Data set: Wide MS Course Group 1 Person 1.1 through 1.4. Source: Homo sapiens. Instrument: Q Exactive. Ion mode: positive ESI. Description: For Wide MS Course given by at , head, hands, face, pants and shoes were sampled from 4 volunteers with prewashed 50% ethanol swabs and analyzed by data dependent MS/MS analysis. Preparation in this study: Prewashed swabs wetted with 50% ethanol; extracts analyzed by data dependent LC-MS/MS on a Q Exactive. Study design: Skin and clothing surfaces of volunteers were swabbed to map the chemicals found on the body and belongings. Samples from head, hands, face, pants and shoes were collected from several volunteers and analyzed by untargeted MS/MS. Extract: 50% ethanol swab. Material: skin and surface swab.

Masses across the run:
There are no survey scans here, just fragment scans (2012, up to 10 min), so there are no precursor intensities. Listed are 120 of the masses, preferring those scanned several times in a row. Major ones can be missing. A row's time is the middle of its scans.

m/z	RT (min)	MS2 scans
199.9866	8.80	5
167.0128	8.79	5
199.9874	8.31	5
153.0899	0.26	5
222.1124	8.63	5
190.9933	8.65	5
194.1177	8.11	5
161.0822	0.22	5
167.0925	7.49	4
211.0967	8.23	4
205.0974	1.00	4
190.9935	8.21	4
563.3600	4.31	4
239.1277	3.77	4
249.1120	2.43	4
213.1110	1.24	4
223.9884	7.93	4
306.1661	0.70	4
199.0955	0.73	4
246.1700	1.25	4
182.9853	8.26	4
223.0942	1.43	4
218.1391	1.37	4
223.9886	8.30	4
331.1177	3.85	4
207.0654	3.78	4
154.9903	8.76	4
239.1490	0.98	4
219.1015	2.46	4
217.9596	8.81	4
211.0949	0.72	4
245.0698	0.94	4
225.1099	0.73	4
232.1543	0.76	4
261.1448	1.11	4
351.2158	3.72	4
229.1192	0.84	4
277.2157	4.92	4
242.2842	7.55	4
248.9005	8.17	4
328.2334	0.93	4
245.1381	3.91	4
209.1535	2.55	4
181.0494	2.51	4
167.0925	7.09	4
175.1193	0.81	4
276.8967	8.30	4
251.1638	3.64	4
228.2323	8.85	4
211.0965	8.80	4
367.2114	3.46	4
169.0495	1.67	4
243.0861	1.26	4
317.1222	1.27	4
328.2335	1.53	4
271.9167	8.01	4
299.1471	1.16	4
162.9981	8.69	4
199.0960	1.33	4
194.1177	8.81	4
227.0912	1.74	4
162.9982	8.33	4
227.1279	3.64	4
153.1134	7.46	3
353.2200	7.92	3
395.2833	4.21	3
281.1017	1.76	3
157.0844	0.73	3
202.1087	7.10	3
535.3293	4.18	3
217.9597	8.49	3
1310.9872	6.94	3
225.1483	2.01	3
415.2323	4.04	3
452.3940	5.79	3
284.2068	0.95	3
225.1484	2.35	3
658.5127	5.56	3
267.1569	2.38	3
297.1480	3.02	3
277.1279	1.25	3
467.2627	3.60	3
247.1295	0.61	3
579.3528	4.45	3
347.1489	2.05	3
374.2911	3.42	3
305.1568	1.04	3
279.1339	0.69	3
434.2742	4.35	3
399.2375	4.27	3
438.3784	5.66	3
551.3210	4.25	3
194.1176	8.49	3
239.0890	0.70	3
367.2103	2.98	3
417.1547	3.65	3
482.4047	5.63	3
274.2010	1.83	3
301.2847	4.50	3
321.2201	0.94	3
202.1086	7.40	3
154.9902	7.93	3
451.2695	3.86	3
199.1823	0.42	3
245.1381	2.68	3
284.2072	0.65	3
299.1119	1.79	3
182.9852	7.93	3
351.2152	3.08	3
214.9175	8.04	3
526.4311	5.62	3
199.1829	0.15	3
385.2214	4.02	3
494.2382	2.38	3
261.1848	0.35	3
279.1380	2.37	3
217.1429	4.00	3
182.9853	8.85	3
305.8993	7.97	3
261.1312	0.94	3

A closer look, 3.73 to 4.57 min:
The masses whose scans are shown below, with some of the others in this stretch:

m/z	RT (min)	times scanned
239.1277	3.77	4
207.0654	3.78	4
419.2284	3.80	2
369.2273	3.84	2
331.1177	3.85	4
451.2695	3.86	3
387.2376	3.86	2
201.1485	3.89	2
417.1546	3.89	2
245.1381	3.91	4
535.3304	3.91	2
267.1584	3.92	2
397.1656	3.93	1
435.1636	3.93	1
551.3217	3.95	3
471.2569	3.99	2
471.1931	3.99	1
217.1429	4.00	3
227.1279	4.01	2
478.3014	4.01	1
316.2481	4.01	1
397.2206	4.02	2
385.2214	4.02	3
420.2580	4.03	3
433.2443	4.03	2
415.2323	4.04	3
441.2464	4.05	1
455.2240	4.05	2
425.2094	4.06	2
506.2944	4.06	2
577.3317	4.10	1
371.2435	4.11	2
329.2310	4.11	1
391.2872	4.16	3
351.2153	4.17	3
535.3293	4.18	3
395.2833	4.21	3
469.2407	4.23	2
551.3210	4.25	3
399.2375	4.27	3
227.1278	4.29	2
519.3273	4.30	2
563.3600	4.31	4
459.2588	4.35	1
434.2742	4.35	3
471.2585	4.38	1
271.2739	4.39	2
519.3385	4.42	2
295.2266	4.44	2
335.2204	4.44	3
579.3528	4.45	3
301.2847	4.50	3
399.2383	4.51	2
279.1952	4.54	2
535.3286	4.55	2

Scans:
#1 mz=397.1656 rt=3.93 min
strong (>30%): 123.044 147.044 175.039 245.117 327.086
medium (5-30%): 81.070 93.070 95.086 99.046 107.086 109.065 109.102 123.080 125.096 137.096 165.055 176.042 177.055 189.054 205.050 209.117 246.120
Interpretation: By mass alone: 137.096 C9H13O+, 123.044 C7H7O2+, 109.102 C8H13+, 109.065 C7H9O+, 107.086 C8H11+, 95.086 C7H11+, 93.070 C7H9+, 81.070 C6H9+. Ranked ion formulas (unconfirmed): C23H25O6+ 0.37. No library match.

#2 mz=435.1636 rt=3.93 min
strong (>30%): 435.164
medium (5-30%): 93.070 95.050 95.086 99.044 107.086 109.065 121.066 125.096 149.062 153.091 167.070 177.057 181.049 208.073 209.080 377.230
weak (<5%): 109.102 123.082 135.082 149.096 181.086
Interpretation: Best ion formula, uncertain: C22H27O9+. This ion alone may not settle the call. Confidence 0.64.
Fragment ions:
- 435.164 = C22H27O9+ (precursor)
- 209.080 = C11H13O4+
- 208.073 = C11H12O4+•
- 181.086 = C10H13O3+
- 181.049 = C9H9O4+
- 167.070 = C9H11O3+
- 153.091 = C9H13O2+
- 149.096 = C10H13O+
- 109.102 = C8H13+
- 109.065 = C7H9O+
- 107.086 = C8H11+
- 99.044 = C5H7O2+
- 95.086 = C7H11+
- 95.050 = C6H7O+
- 93.070 = C7H9+

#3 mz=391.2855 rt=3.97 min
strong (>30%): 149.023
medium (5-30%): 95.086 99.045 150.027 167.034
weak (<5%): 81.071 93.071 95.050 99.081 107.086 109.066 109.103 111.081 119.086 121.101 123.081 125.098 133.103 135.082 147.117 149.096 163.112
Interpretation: Ion C24H39O4+, likely [M+H]+ of C24H38O4; structure open. Confidence 0.76. Class: Benzene and substituted derivatives.
Fragment ions:
- 167.034 = C8H7O4+
- 149.023 = C8H5O3+
- 107.086 = C8H11+
- 99.045 = C5H7O2+
- 95.086 = C7H11+

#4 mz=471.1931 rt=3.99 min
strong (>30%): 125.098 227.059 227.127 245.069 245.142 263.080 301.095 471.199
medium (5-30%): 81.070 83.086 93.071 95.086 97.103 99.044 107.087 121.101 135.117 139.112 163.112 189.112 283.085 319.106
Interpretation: By mass alone: 163.112 C11H15O+, 135.117 C10H15+, 99.044 C5H7O2+, 95.086 C7H11+, 83.086 C6H11+, 81.070 C6H9+. No confident formula. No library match.

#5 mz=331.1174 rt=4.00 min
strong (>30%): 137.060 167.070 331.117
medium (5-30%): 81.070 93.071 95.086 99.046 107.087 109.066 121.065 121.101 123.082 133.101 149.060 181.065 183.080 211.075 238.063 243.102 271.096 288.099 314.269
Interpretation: Ion C18H19O6+, likely [M+H]+ of C18H18O6; structure open. Confidence 0.80.
Fragment ions:
- 331.117 = C18H19O6+ (precursor)
- 288.099 = C16H16O5+•
- 271.096 = C16H15O4+ (C2H4O2 lost)
- 243.102 = C15H15O3+ (C3H4O3 lost)
- 238.063 = C15H10O3+•
- 211.075 = C14H11O2+ (C4H8O4 lost)
- 183.080 = C13H11O+ (C5H8O5 lost)
- 181.065 = C13H9O+ (C5H10O5 lost)
- 167.070 = C9H11O3+ (C9H8O3 lost)
- 149.060 = C9H9O2+ (C9H10O4 lost)
- 137.060 = C8H9O2+ (C10H10O4 lost)
- 133.101 = C10H13+ (C8H6O6 lost)
- 121.065 = C8H9O+
- 95.086 = C7H11+
- 81.070 = C6H9+

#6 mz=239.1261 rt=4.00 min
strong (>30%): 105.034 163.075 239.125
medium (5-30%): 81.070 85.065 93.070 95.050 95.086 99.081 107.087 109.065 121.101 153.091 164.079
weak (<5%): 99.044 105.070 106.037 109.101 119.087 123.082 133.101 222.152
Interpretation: By mass alone: 133.101 C10H13+, 109.101 C8H13+, 109.065 C7H9O+, 99.081 C6H11O+, 99.044 C5H7O2+, 95.086 C7H11+, 85.065 C5H9O+, 81.070 C6H9+. No confident formula. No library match.

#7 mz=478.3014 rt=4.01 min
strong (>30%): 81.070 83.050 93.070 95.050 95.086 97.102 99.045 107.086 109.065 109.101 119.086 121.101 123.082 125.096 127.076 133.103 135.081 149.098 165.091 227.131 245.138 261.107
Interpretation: Best ion formula, uncertain: C23H44NO9+. Confidence 0.58.
Fragment ions:
- 245.138 = C12H21O5+
- 227.131 = C15H17NO+•
- 165.091 = C10H13O2+
- 127.076 = C7H11O2+
- 119.086 = C9H11+
- 109.101 = C8H13+
- 109.065 = C7H9O+
- 107.086 = C8H11+
- 99.045 = C5H7O2+
- 97.102 = C7H13+
- 95.086 = C7H11+
- 95.050 = C6H7O+
- 93.070 = C7H9+
- 83.050 = C5H7O+
- 81.070 = C6H9+

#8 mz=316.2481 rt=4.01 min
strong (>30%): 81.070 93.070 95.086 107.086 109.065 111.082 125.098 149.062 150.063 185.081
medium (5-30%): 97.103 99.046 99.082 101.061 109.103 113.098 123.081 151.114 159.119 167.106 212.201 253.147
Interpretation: Composition C17H34NO4+; not identified further. This scan alone may not settle the call.

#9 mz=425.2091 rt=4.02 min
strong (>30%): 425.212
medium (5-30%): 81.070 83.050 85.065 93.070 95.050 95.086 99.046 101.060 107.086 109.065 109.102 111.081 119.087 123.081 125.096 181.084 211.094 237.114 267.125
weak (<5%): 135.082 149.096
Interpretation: By mass alone: 149.096 C10H13O+, 111.081 C7H11O+, 109.102 C8H13+, 109.065 C7H9O+, 107.086 C8H11+, 101.060 C5H9O2+, 95.086 C7H11+, 95.050 C6H7O+, 93.070 C7H9+, 85.065 C5H9O+, 83.050 C5H7O+, 81.070 C6H9+. No confident formula. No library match.

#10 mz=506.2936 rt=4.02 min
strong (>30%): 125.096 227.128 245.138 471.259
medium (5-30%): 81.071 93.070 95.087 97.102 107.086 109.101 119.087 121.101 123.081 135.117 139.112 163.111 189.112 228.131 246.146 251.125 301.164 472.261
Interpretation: Best ion formula, uncertain: C24H44NO10+. Confidence 0.56.
Fragment ions:
- 471.259 = C24H39O9+ (H2O + NH3 lost)
- 301.164 = C15H25O6+
- 245.138 = C12H21O5+
- 227.128 = C12H19O4+
- 189.112 = C9H17O4+
- 163.111 = C11H15O+
- 139.112 = C9H15O+
- 135.117 = C10H15+
- 109.101 = C8H13+
- 107.086 = C8H11+
- 97.102 = C7H13+
- 93.070 = C7H9+
- 81.071 = C6H9+

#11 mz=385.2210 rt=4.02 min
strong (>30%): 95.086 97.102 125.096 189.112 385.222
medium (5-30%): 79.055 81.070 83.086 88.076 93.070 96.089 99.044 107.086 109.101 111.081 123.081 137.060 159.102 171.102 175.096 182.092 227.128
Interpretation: Best ion formula, uncertain: C20H33O7+. This ion alone may not settle the call. Confidence 0.84.
Fragment ions:
- 385.222 = C20H33O7+ (precursor)
- 227.128 = C12H19O4+ (C8H14O3 lost)
- 189.112 = C9H17O4+ (C11H16O3 lost)
- 175.096 = C8H15O4+
- 171.102 = C9H15O3+
- 159.102 = C8H15O3+
- 137.060 = C8H9O2+
- 111.081 = C7H11O+
- 109.101 = C8H13+
- 107.086 = C8H11+
- 99.044 = C5H7O2+
- 97.102 = C7H13+
- 95.086 = C7H11+
- 93.070 = C7H9+
- 83.086 = C6H11+
- 81.070 = C6H9+
- 79.055 = C6H7+

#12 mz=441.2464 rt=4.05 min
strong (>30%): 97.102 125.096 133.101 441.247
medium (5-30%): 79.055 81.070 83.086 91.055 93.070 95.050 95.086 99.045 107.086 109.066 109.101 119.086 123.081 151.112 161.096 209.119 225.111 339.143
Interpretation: By mass alone: 151.112 C10H15O+, 133.101 C10H13+, 119.086 C9H11+, 109.101 C8H13+, 107.086 C8H11+, 99.045 C5H7O2+, 97.102 C7H13+, 95.086 C7H11+, 95.050 C6H7O+, 93.070 C7H9+, 91.055 C7H7+, 83.086 C6H11+, 81.070 C6H9+, 79.055 C6H7+. Possible markers: 91.055 (benzyl or tropylium). No confident formula. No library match.

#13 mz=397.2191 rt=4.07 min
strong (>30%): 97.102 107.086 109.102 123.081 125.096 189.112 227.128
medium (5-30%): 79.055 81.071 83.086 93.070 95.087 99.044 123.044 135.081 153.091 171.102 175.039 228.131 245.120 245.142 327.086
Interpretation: By mass alone: 171.102 C9H15O3+, 123.044 C7H7O2+, 109.102 C8H13+, 107.086 C8H11+, 99.044 C5H7O2+, 97.102 C7H13+, 93.070 C7H9+, 83.086 C6H11+, 81.071 C6H9+, 79.055 C6H7+. Ranked ion formulas (unconfirmed): C19H34NaO7+ 0.15. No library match.

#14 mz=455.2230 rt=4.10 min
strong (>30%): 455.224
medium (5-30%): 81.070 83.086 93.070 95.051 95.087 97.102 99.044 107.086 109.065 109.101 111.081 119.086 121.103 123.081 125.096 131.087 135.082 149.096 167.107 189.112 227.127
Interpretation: Best ion formula, uncertain: C21H36NaO9+.
Fragment ions:
- 455.224 = C21H36NaO9+ (precursor)
- 227.127 = C12H19O4+
- 189.112 = C9H17O4+
- 167.107 = C10H15O2+
- 149.096 = C10H13O+
- 119.086 = C9H11+
- 111.081 = C7H11O+
- 109.101 = C8H13+
- 109.065 = C7H9O+
- 107.086 = C8H11+
- 99.044 = C5H7O2+
- 97.102 = C7H13+
- 93.070 = C7H9+
- 83.086 = C6H11+
- 81.070 = C6H9+

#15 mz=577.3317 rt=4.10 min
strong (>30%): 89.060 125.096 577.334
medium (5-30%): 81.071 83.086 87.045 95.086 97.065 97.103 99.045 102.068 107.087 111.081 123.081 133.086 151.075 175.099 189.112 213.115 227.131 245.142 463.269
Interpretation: Best ion formula, uncertain: C30H50NaO9+. This spectrum alone may not be enough to confirm it. Confidence 0.65.
Fragment ions:
- 577.334 = C30H50NaO9+ (precursor)
- 189.112 = C9H17O4+
- 151.075 = C9H11O2+
- 133.086 = C6H13O3+
- 111.081 = C7H11O+
- 99.045 = C5H7O2+
- 97.065 = C6H9O+
- 95.086 = C7H11+
- 89.060 = C4H9O2+
- 87.045 = C4H7O2+
- 83.086 = C6H11+

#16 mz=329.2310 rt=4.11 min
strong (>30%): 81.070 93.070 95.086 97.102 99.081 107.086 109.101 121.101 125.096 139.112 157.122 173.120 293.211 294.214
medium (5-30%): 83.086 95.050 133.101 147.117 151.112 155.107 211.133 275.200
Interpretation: Ion C18H33O5+, likely [M+H]+ of C18H32O5; structure open. Confidence 0.81.
Fragment ions:
- 293.211 = C18H29O3+ (2 H2O lost)
- 275.200 = C18H27O2+ (3 H2O lost)
- 211.133 = C12H19O3+ (C6H14O2 lost)
- 157.122 = C9H17O2+ (C9H16O3 lost)
- 155.107 = C9H15O2+ (C9H18O3 lost)
- 151.112 = C10H15O+ (C8H18O4 lost)
- 147.117 = C11H15+
- 139.112 = C9H15O+ (C9H18O4 lost)
- 133.101 = C10H13+
- 109.101 = C8H13+
- 107.086 = C8H11+
- 99.081 = C6H11O+
- 97.102 = C7H13+
- 95.086 = C7H11+
- 95.050 = C6H7O+
- 93.070 = C7H9+
- 83.086 = C6H11+
- 81.070 = C6H9+

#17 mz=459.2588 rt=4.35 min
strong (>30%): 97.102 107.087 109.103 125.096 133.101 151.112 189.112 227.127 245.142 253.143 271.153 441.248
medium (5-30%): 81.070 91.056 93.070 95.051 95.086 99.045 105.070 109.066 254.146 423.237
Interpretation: Composition C23H39O9+; not identified further. Confidence 0.96.
Fragment ions:
- 441.248 = C23H37O8+ (H2O lost)
- 423.237 = C23H35O7+ (2 H2O lost)
- 271.153 = C14H23O5+ (C9H16O4 lost)
- 253.143 = C14H21O4+
- 227.127 = C12H19O4+
- 189.112 = C9H17O4+
- 151.112 = C10H15O+
- 133.101 = C10H13+
- 105.070 = C8H9+
- 97.102 = C7H13+
- 95.086 = C7H11+
- 93.070 = C7H9+
- 81.070 = C6H9+

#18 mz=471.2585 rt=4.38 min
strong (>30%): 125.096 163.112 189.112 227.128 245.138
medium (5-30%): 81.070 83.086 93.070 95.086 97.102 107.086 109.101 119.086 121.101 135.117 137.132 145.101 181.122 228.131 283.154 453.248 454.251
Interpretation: Best ion formula, uncertain: C24H39O9+. Confidence 0.89.
Fragment ions:
- 453.248 = C24H37O8+ (H2O lost)
- 283.154 = C15H23O5+ (C9H16O4 lost)
- 245.138 = C12H21O5+
- 227.128 = C12H19O4+
- 189.112 = C9H17O4+
- 181.122 = C11H17O2+
- 163.112 = C11H15O+
- 145.101 = C11H13+
- 137.132 = C10H17+
- 135.117 = C10H15+
- 119.086 = C9H11+
- 109.101 = C8H13+
- 107.086 = C8H11+
- 97.102 = C7H13+
- 95.086 = C7H11+
- 93.070 = C7H9+
- 83.086 = C6H11+
- 81.070 = C6H9+

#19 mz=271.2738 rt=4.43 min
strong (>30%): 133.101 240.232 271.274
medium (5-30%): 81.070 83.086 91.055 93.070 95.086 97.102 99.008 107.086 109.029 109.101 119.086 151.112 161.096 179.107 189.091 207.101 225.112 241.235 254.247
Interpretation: Ion C16H35N2O+, likely [M+H]+ of C16H34N2O; structure open. Confidence 0.95.
Fragment ions:
- 271.274 = C16H35N2O+ (precursor)
- 254.247 = C16H32NO+ (NH3 lost)
- 240.232 = C15H30NO+ (CH5N lost)
- 133.101 = C10H13+
- 119.086 = C9H11+
- 109.101 = C8H13+
- 107.086 = C8H11+
- 97.102 = C7H13+ (C9H22N2O lost)
- 95.086 = C7H11+
- 93.070 = C7H9+
- 91.055 = C7H7+
- 83.086 = C6H11+ (C10H24N2O lost)
- 81.070 = C6H9+

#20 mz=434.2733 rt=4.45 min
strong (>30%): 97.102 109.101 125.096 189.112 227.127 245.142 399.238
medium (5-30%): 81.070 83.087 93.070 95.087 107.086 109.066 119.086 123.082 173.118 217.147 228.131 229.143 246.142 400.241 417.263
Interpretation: Ion C21H40NO8+, likely [M+NH4]+ of C21H36O8; structure open. Confidence 0.98.
Fragment ions:
- 399.238 = C21H35O7+ (H2O + NH3 lost)
- 229.143 = C12H21O4+
- 227.127 = C12H19O4+
- 217.147 = C14H19NO+•
- 189.112 = C9H17O4+
- 173.118 = C9H17O3+
- 119.086 = C9H11+
- 109.101 = C8H13+
- 107.086 = C8H11+
- 97.102 = C7H13+
- 93.070 = C7H9+
- 81.070 = C6H9+

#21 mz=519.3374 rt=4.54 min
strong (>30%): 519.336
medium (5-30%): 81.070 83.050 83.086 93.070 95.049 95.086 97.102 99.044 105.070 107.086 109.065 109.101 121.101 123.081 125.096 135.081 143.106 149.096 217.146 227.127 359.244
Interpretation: By mass alone: 149.096 C10H13O+, 109.101 C8H13+, 109.065 C7H9O+, 107.086 C8H11+, 105.070 C8H9+, 99.044 C5H7O2+, 97.102 C7H13+, 95.086 C7H11+, 95.049 C6H7O+, 93.070 C7H9+, 83.086 C6H11+, 83.050 C5H7O+, 81.070 C6H9+. No confident formula. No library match.

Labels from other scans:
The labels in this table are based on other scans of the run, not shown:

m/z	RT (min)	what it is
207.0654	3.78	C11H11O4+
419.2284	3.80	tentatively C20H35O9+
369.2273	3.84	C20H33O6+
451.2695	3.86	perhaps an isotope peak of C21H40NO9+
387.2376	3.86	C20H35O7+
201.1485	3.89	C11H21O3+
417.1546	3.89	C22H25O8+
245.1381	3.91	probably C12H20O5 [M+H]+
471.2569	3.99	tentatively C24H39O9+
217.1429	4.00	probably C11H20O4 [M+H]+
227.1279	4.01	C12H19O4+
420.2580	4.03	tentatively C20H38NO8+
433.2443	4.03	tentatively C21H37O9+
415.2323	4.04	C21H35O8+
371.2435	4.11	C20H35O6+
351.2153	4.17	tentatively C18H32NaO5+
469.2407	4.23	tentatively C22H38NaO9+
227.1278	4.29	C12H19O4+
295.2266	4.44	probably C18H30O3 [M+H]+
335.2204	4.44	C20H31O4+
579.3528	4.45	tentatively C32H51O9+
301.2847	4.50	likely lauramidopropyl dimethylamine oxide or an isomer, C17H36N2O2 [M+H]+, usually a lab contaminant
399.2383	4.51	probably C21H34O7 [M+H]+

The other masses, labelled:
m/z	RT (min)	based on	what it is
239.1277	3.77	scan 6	not assigned
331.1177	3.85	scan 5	probably C18H18O6 [M+H]+
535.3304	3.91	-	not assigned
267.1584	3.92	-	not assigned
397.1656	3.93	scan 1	not assigned
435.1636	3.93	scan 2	tentatively C22H27O9+
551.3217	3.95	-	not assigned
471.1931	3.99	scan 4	not assigned
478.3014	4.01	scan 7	tentatively C23H44NO9+
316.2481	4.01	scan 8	probably C17H34NO4+
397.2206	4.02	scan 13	not assigned
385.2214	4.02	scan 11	tentatively C20H33O7+
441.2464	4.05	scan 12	not assigned
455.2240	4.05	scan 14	tentatively C21H36NaO9+
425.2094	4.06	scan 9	not assigned
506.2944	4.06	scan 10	tentatively C24H44NO10+
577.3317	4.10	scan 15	tentatively C30H50NaO9+
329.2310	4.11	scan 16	probably C18H32O5 [M+H]+
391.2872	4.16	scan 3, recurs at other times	probably C24H38O4 [M+H]+ (perhaps background, or a peak's tail)
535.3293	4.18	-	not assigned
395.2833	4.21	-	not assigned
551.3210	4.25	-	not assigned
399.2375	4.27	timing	probably [M+H-H2O]+ of the molecule that gives 434.2742 (C21H36O8)
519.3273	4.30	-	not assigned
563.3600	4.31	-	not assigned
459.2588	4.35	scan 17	C23H39O9+
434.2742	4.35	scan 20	probably C21H36O8 [M+NH4]+
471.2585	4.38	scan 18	tentatively C24H39O9+
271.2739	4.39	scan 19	probably C16H34N2O [M+H]+
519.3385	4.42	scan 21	not assigned
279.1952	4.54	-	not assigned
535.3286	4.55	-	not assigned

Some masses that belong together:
- At 4.35 min, 2 masses probably come from one molecule, C21H36O8: 434.2742 [M+NH4]+ and 399.2375 [M+H-H2O]+.